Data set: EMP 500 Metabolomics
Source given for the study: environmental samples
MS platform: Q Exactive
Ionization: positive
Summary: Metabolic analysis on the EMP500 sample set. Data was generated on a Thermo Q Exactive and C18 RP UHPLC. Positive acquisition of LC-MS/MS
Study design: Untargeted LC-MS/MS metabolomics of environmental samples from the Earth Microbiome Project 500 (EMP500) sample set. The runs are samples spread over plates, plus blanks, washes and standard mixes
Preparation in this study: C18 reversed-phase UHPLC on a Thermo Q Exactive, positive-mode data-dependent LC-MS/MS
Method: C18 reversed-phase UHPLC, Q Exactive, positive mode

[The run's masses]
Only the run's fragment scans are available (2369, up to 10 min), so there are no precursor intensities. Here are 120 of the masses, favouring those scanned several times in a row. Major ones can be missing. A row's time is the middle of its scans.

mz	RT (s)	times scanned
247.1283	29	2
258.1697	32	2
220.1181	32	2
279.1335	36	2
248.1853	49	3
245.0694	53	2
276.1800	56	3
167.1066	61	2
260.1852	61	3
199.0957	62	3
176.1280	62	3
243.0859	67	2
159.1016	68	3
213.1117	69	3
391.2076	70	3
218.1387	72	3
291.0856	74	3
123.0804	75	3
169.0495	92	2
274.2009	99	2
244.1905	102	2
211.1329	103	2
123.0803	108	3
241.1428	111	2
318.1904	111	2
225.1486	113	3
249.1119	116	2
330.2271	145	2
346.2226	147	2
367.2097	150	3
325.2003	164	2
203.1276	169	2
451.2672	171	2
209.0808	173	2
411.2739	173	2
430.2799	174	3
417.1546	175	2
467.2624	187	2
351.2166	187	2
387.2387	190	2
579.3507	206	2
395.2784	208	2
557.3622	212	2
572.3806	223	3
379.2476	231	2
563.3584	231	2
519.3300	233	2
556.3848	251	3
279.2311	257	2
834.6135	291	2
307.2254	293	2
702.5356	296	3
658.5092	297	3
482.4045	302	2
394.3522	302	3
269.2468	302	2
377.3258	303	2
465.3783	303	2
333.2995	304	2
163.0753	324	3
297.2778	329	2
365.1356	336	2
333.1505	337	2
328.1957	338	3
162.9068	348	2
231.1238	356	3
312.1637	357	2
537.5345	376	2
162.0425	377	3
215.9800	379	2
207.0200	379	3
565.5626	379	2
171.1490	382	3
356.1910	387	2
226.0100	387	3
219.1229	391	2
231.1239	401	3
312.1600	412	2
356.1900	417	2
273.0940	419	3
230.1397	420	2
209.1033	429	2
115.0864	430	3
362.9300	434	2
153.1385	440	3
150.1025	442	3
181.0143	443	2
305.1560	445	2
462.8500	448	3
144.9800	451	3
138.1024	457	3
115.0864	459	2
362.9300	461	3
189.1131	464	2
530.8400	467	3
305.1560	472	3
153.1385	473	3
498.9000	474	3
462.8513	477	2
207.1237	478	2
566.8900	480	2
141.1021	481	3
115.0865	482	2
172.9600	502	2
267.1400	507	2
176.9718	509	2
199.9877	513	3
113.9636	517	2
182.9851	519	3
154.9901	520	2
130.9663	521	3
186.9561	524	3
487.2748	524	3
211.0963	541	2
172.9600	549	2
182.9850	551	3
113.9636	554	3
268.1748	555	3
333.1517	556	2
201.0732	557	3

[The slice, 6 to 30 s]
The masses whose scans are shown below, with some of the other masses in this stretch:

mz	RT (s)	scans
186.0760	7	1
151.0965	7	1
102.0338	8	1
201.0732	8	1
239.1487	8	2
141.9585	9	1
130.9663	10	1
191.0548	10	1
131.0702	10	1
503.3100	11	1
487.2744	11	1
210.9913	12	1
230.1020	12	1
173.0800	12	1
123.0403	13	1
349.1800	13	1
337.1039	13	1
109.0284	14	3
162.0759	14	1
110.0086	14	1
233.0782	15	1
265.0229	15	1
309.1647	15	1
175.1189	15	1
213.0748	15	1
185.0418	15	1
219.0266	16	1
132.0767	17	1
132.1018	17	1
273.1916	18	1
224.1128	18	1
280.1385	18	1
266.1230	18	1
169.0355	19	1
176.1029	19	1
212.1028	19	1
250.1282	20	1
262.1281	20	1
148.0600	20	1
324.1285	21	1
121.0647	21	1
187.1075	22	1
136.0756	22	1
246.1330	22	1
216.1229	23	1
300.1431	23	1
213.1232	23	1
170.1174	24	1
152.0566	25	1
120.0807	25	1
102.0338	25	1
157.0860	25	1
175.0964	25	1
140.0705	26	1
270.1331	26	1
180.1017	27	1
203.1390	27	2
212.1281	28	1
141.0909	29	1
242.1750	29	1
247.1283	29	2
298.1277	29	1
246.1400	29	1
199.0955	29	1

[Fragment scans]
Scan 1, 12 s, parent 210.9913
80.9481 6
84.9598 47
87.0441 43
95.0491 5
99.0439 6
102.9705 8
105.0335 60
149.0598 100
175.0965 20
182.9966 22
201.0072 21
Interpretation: Mass differences fit CO to 182.9966. Small ions: 87.0441 C4H7O2+. No confident formula. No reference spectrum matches.

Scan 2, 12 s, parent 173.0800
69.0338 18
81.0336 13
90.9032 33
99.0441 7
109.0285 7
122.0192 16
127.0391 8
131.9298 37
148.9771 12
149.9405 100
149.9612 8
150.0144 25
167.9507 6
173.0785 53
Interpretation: Small ions: 127.0391 C6H7O3+, 99.0441 C5H7O2+, 81.0336 C5H5O+, 69.0338 C4H5O+. No confident formula. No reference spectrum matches.

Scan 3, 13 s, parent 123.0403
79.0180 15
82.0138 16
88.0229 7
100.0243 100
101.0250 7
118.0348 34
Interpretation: Reads as magnesium adduct ion (MgC4H7N2O+).

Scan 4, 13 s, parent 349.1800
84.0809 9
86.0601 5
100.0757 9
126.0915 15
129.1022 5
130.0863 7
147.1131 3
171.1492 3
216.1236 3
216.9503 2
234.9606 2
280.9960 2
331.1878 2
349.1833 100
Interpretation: Small ions: 171.1492 C9H19N2O+, 147.1131 C6H15N2O2+, 130.0863 C6H12NO2+, 129.1022 C6H13N2O+, 126.0915 C7H12NO+, 100.0757 C5H10NO+, 86.0601 C4H8NO+, 84.0809 C5H10N+. Possible markers: 84.0809 (lysine or pipecolate immonium). No confident formula. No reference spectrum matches.

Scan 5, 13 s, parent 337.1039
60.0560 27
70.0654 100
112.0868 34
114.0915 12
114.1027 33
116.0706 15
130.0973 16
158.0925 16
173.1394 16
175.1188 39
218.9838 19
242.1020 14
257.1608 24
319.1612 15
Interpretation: Small ions: 173.1394 C7H17N4O+, 130.0973 C5H12N3O+, 116.0706 C5H10NO2+, 114.1027 C5H12N3+, 114.0915 C6H12NO+, 112.0868 C5H10N3+, 70.0654 C4H8N+. Possible markers: 70.0654 (proline immonium). No confident formula. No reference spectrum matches.

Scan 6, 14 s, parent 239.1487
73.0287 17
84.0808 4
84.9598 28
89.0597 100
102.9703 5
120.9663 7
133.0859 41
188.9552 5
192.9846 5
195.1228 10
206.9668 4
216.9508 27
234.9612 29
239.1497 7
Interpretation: [M+H]+ of C10H22O6; probably pentaethylene glycol, OCCOCCOCCOCCOCCO or a near isomer. Likely class: Organooxygen compounds.
Peak assignments:
  73.0287: C3H5O2+
  89.0597: C4H9O2+
  133.0859: C6H13O3+
  195.1228: C8H19O5+
  239.1497: precursor
Structure candidates for C10H22O6 [M+H]+, most likely first:
  pentaethylene glycol, OCCOCCOCCOCCOCCO, p=43%
  not listed, p=57%

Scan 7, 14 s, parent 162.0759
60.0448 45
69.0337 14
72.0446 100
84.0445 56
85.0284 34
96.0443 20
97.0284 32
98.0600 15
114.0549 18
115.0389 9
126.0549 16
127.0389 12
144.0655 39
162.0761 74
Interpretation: [M+H-H2O]+ of C6H13NO5; a weak lead is 2-amino-3,4,5,6-tetrahydroxyhexanal, NC(C=O)C(O)C(O)C(O)CO or something close to it. Likely class: Organooxygen compounds.
Peak assignments:
  60.0448: C2H6NO+
  69.0337: C4H5O+
  72.0446: C3H6NO+
  84.0445: C4H6NO+
  85.0284: C4H5O2+
  96.0443: C5H6NO+
  97.0284: C5H5O2+
  98.0600: C5H8NO+
  114.0549: C5H8NO2+
  115.0389: C5H7O3+
  126.0549: C6H8NO2+
  127.0389: C6H7O3+
  144.0655: C6H10NO3+
  162.0761: precursor

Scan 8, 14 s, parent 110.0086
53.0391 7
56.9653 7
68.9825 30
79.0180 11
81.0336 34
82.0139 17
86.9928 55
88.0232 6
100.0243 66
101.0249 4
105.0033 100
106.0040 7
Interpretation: Reads as magnesium adduct ion (MgC3H4NO2+).

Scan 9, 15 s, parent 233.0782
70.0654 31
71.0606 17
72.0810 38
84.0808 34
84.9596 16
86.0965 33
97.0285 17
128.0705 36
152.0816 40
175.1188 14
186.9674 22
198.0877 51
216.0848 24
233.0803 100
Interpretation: Small ions: 152.0816 C7H10N3O+, 97.0285 C5H5O2+, 86.0965 C5H12N+, 84.0808 C5H10N+, 72.0810 C4H10N+, 71.0606 C3H7N2+, 70.0654 C4H8N+. Possible markers: 86.0965 (leucine or isoleucine immonium), 84.0808 (lysine or pipecolate immonium), 70.0654 (proline immonium). No confident formula. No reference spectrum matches.

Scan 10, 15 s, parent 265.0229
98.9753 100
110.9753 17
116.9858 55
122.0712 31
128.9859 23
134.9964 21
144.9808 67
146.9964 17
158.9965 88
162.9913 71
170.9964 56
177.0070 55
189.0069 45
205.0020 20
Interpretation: Reads as calcium adduct ion (CaC7H13O8+).

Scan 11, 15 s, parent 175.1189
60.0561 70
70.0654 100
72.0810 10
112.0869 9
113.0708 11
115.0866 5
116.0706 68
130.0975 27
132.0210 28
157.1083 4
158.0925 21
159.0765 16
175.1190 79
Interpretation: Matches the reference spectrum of Arginine. Formula C6H14N4O2, ion [M+H]+, structure C(CNC(=N)N)CC(N)C(=O)O. No standard was run, so an isomer is possible.
Peak assignments:
  70.0654: C4H8N+
  72.0810: C4H10N+
  112.0869: C5H10N3+
  113.0708: C5H9N2O+
  115.0866: C5H11N2O+
  116.0706: C5H10NO2+ from *CCCC(N)C(=O)O
  130.0975: C5H12N3O+
  157.1083: C6H13N4O+
  158.0925: C6H12N3O2+
  175.1190: precursor

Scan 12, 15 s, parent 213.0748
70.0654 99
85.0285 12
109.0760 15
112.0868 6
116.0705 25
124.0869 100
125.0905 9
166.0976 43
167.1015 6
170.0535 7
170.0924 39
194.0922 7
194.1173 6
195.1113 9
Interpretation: Elutes with scan 11, and together they fit one molecule, C6H14N4O2, as [M+H]+ there and [M+K]+ here. Tentatively Arginine, NC(N)=NCCCC(N)C(=O)O (C6H14N4O2, [M+K]+). Likely class: Carboxylic acids and derivatives. Another ion of the same compound would help confirm this.
Peak assignments:
  70.0654: C4H8N+
  85.0285: C4H5O2+
  109.0760: C6H9N2+
  112.0868: C5H10N3+
  116.0705: C5H10NO2+
  124.0869: C6H10N3+

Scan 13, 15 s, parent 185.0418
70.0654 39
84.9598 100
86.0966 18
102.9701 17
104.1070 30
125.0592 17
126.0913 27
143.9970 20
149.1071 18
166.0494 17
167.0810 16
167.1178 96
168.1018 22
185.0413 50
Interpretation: No confident formula. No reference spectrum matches.

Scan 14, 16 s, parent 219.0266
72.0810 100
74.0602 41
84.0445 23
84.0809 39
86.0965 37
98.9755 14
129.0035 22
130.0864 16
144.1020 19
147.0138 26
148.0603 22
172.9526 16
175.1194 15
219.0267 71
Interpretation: Small ions: 84.0445 C4H6NO+, 74.0602 C3H8NO+. Possible markers: 84.0445 (glutamate or glutamine fragment). No confident formula. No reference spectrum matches.

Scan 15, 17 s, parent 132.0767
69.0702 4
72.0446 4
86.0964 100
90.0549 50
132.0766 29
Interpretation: Composition C4H10N3O2+; not identified further. Much of the strong signal is not assigned to this ion.

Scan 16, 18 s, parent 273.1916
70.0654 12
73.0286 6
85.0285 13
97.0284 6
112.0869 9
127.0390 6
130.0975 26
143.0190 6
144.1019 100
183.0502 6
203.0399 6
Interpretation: Composition C12H25N4O3+; not identified further. A better scan would help confirm this.
Peak assignments:
  70.0654: C4H8N+
  73.0286: C3H5O2+
  85.0285: C4H5O2+
  97.0284: C5H5O2+
  112.0869: C5H10N3+
  127.0390: C6H7O3+
  130.0975: C5H12N3O+
  144.1019: C7H14NO2+

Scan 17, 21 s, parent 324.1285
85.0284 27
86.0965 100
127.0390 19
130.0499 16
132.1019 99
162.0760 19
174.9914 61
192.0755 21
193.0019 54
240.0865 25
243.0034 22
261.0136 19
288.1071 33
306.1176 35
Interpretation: Tentative composition C12H22NO9+.
Peak assignments:
  85.0284: C4H5O2+
  86.0965: C5H12N+
  127.0390: C6H7O3+
  130.0499: C5H8NO3+
  132.1019: C6H14NO2+
  162.0760: C6H12NO4+
  240.0865: C11H14NO5+
  288.1071: C12H18NO7+
  306.1176: C12H20NO8+

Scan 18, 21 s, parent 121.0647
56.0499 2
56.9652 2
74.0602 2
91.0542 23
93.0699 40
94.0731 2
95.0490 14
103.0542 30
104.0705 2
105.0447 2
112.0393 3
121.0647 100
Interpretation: Composition C8H9O+; not identified further.
Peak assignments:
  91.0542: C7H7+
  93.0699: C7H9+
  95.0490: C6H7O+
  103.0542: C8H7+
  121.0647: precursor

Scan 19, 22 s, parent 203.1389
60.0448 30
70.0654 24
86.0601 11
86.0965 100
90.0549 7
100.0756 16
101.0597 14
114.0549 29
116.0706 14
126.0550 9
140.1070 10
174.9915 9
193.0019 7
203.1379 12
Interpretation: Composition C9H19N2O3+; not identified further.
Peak assignments:
  60.0448: C2H6NO+
  70.0654: C4H8N+
  86.0601: C4H8NO+
  86.0965: C5H12N+
  90.0549: C3H8NO2+
  100.0756: C5H10NO+
  101.0597: C5H9O2+
  114.0549: C5H8NO2+
  116.0706: C5H10NO2+
  126.0550: C6H8NO2+
  140.1070: C8H14NO+
  203.1379: precursor

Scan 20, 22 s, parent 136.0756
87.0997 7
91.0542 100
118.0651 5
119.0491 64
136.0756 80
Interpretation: Composition C8H10NO+; not identified further.
Peak assignments:
  91.0542: C7H7+
  118.0651: C8H8N+
  119.0491: C8H7O+
  136.0756: precursor

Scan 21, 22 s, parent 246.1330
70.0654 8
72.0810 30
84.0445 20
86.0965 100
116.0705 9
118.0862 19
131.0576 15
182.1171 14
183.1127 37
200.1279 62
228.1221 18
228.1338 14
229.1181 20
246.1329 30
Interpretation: Composition C11H20NO5+; not identified further.
Peak assignments:
  70.0654: C4H8N+
  72.0810: C4H10N+
  84.0445: C4H6NO+
  86.0965: C5H12N+
  116.0705: C5H10NO2+
  118.0862: C5H12NO2+
  182.1171: C10H16NO2+
  200.1279: C10H18NO3+
  228.1221: C11H18NO4+
  246.1329: precursor

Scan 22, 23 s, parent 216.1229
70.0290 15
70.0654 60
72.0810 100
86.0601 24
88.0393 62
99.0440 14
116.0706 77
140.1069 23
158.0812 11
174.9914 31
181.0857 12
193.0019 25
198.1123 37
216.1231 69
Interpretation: Composition C10H18NO4+; not identified further. Possibly formed in the source.
Peak assignments:
  70.0290: C3H4NO+
  70.0654: C4H8N+
  72.0810: C4H10N+
  86.0601: C4H8NO+
  88.0393: C3H6NO2+
  99.0440: C5H7O2+
  116.0706: C5H10NO2+
  140.1069: C8H14NO+
  158.0812: C7H12NO3+
  181.0857: C10H13O3+
  198.1123: C10H16NO3+
  216.1231: precursor

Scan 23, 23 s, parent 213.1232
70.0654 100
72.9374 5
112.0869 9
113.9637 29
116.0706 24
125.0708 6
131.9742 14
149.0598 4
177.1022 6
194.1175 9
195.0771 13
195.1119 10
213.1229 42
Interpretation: [M+H]+ of C10H16N2O3; a weak lead is Pro-Pro, O=C(O)C1CCCN1C(=O)C1CCCN1 or something close to it. Likely class: Carboxylic acids and derivatives.
Peak assignments:
  70.0654: C4H8N+
  116.0706: C5H10NO2+
  125.0708: C6H9N2O+
  149.0598: C9H9O2+
  177.1022: C10H13N2O+
  195.1119: C10H15N2O2+
  213.1229: precursor

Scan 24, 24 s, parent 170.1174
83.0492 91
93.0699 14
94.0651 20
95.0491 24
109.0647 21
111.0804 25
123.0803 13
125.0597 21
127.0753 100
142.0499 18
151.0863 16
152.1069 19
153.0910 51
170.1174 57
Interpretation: Composition C9H16NO2+; not identified further.
Peak assignments:
  83.0492: C5H7O+
  93.0699: C7H9+
  94.0651: C6H8N+
  95.0491: C6H7O+
  109.0647: C7H9O+
  111.0804: C7H11O+
  123.0803: C8H11O+
  125.0597: C7H9O2+
  127.0753: C7H11O2+
  152.1069: C9H14NO+
  153.0910: C9H13O2+
  170.1174: precursor

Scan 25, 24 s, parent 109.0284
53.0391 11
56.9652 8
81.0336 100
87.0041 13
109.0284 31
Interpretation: Composition C6H5O2+; not identified further.
Peak assignments:
  53.0391: C4H5+
  81.0336: C5H5O+
  109.0284: precursor
Structure candidates, most likely first:
  1,4-benzoquinone, O=C1C=CC(=O)C=C1 as [M+H]+, p=27%
  5-Hydroxymethyl-2-furancarboxaldehyde, O=Cc1ccc(CO)o1 as [M+H-H2O]+, p=10%
  1,2-Benzoquinone, O=C1C=CC=CC1=O as [M+H]+, p=6%
  not listed, p=57%

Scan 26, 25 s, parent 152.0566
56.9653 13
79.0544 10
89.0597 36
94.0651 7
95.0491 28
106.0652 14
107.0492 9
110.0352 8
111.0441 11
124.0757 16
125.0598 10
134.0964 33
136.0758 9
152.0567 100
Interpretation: Composition C5H6N5O+; not identified further.

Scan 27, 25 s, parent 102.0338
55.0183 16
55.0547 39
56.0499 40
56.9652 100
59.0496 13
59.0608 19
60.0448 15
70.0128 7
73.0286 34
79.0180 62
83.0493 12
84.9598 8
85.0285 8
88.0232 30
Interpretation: No confident formula. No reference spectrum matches.

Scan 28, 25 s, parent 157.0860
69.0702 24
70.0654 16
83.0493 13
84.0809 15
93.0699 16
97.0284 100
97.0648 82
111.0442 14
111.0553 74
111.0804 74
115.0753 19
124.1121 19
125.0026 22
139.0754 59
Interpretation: Mass differences fit H2O to 139.0754, C2H2O to 115.0753, CH2O2 to 111.0804, C2H4O2 to 97.0648. Small ions: 115.0753 C6H11O2+, 111.0804 C7H11O+, 111.0553 C5H7N2O+, 111.0442 C6H7O2+, 97.0648 C6H9O+, 97.0284 C5H5O2+, 93.0699 C7H9+, 84.0809 C5H10N+, 83.0493 C5H7O+, 69.0702 C5H9+. Possible markers: 84.0809 (lysine or pipecolate immonium). No confident formula. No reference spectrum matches.

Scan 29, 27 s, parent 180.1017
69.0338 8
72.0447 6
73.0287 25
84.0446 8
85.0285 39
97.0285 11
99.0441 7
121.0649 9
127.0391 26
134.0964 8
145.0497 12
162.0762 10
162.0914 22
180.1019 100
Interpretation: Mass differences fit H2O to 162.0914, CH2O2 to 134.0964. Small ions: 134.0964 C9H12N+, 121.0649 C8H9O+, 99.0441 C5H7O2+, 97.0285 C5H5O2+, 85.0285 C4H5O2+, 84.0446 C4H6NO+, 73.0287 C3H5O2+, 72.0447 C3H6NO+, 69.0338 C4H5O+. Possible markers: 84.0446 (glutamate or glutamine fragment). No confident formula. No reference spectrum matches.

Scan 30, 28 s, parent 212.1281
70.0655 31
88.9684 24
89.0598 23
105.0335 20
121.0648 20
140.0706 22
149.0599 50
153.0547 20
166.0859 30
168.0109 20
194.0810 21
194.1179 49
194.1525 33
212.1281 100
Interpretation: C11H18NO3+; most likely C11H17NO3 as [M+H]+. No structure assigned.
Peak assignments:
  70.0655: C4H8N+
  105.0335: C7H5O+
  121.0648: C8H9O+
  140.0706: C7H10NO2+
  149.0599: C9H9O2+
  153.0547: C8H9O3+
  166.0859: C9H12NO2+
  194.1179: C11H16NO2+
  212.1281: precursor
Structure candidates for C11H17NO3 [M+H]+, most likely first:
  Dioxethedrin, CCNC(C)C(O)c1ccc(O)c(O)c1, p=40%
  not listed, p=60%

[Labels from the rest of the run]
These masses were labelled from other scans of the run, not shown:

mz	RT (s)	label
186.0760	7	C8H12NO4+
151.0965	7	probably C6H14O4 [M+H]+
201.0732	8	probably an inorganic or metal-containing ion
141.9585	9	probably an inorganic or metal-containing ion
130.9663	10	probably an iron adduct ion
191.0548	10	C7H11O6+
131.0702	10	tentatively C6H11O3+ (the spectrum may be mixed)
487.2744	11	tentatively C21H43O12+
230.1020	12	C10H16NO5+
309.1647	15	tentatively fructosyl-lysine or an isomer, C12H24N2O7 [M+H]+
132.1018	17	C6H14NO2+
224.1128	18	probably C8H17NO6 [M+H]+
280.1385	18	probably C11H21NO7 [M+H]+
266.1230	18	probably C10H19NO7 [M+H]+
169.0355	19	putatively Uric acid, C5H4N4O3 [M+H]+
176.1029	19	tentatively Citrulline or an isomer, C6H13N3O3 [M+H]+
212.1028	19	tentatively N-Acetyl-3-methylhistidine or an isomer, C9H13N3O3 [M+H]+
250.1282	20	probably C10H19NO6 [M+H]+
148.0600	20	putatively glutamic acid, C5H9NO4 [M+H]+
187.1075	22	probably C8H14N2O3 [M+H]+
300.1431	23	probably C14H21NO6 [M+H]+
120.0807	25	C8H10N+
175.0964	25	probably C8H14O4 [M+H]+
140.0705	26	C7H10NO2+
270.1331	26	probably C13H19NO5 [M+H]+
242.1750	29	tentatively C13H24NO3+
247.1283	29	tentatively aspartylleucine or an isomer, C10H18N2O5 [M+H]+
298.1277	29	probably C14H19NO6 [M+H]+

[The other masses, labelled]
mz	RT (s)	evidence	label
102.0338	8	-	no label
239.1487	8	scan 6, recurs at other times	likely pentaethylene glycol or an isomer, C10H22O6 [M+H]+, usually a lab contaminant (perhaps background, or a peak's tail)
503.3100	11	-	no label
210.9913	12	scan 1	no label
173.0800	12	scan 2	no label
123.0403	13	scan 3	probably a magnesium adduct ion
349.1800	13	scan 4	no label
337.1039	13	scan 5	no label
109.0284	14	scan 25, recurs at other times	C6H5O2+ (perhaps background, or a peak's tail)
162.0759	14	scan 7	tentatively 2-amino-3,4,5,6-tetrahydroxyhexanal or an isomer, C6H13NO5 [M+H-H2O]+
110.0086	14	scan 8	probably a magnesium adduct ion
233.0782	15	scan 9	no label
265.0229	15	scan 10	probably a calcium adduct ion
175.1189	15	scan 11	putatively Arginine, C6H14N4O2 [M+H]+
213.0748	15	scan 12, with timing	probably [M+K]+ of the molecule that gives 175.1189 (putatively Arginine)
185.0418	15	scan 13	no label
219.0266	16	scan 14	no label
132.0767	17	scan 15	probably C4H10N3O2+ (the spectrum may be mixed)
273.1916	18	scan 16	probably C12H25N4O3+
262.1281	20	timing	probably [M+H-H2O]+ of the molecule that gives 280.1385 (C11H21NO7)
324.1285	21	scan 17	tentatively C12H22NO9+
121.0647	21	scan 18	C8H9O+
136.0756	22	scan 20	C8H10NO+
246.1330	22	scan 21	C11H20NO5+
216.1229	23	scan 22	C10H18NO4+
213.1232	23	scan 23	tentatively Pro-Pro or an isomer, C10H16N2O3 [M+H]+
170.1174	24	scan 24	C9H16NO2+
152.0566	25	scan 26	probably C5H6N5O+
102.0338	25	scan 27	no label
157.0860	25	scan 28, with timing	probably [M+H-H2O]+ of the molecule that gives 175.0964 (C8H14O4)
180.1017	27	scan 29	no label
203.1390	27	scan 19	C9H19N2O3+
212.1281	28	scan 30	probably C11H17NO3 [M+H]+
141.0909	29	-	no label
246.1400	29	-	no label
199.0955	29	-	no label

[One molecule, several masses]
- At 15 s, 2 masses probably come from one molecule, putatively Arginine (C6H14N4O2): 175.1189 [M+H]+ and 213.0748 [M+K]+.
- At 18 s, 2 masses probably come from one molecule, C11H21NO7: 280.1385 [M+H]+ and 262.1281 [M+H-H2O]+.
- At 25 s, 2 masses probably come from one molecule, C8H14O4: 175.0964 [M+H]+ and 157.0860 [M+H-H2O]+.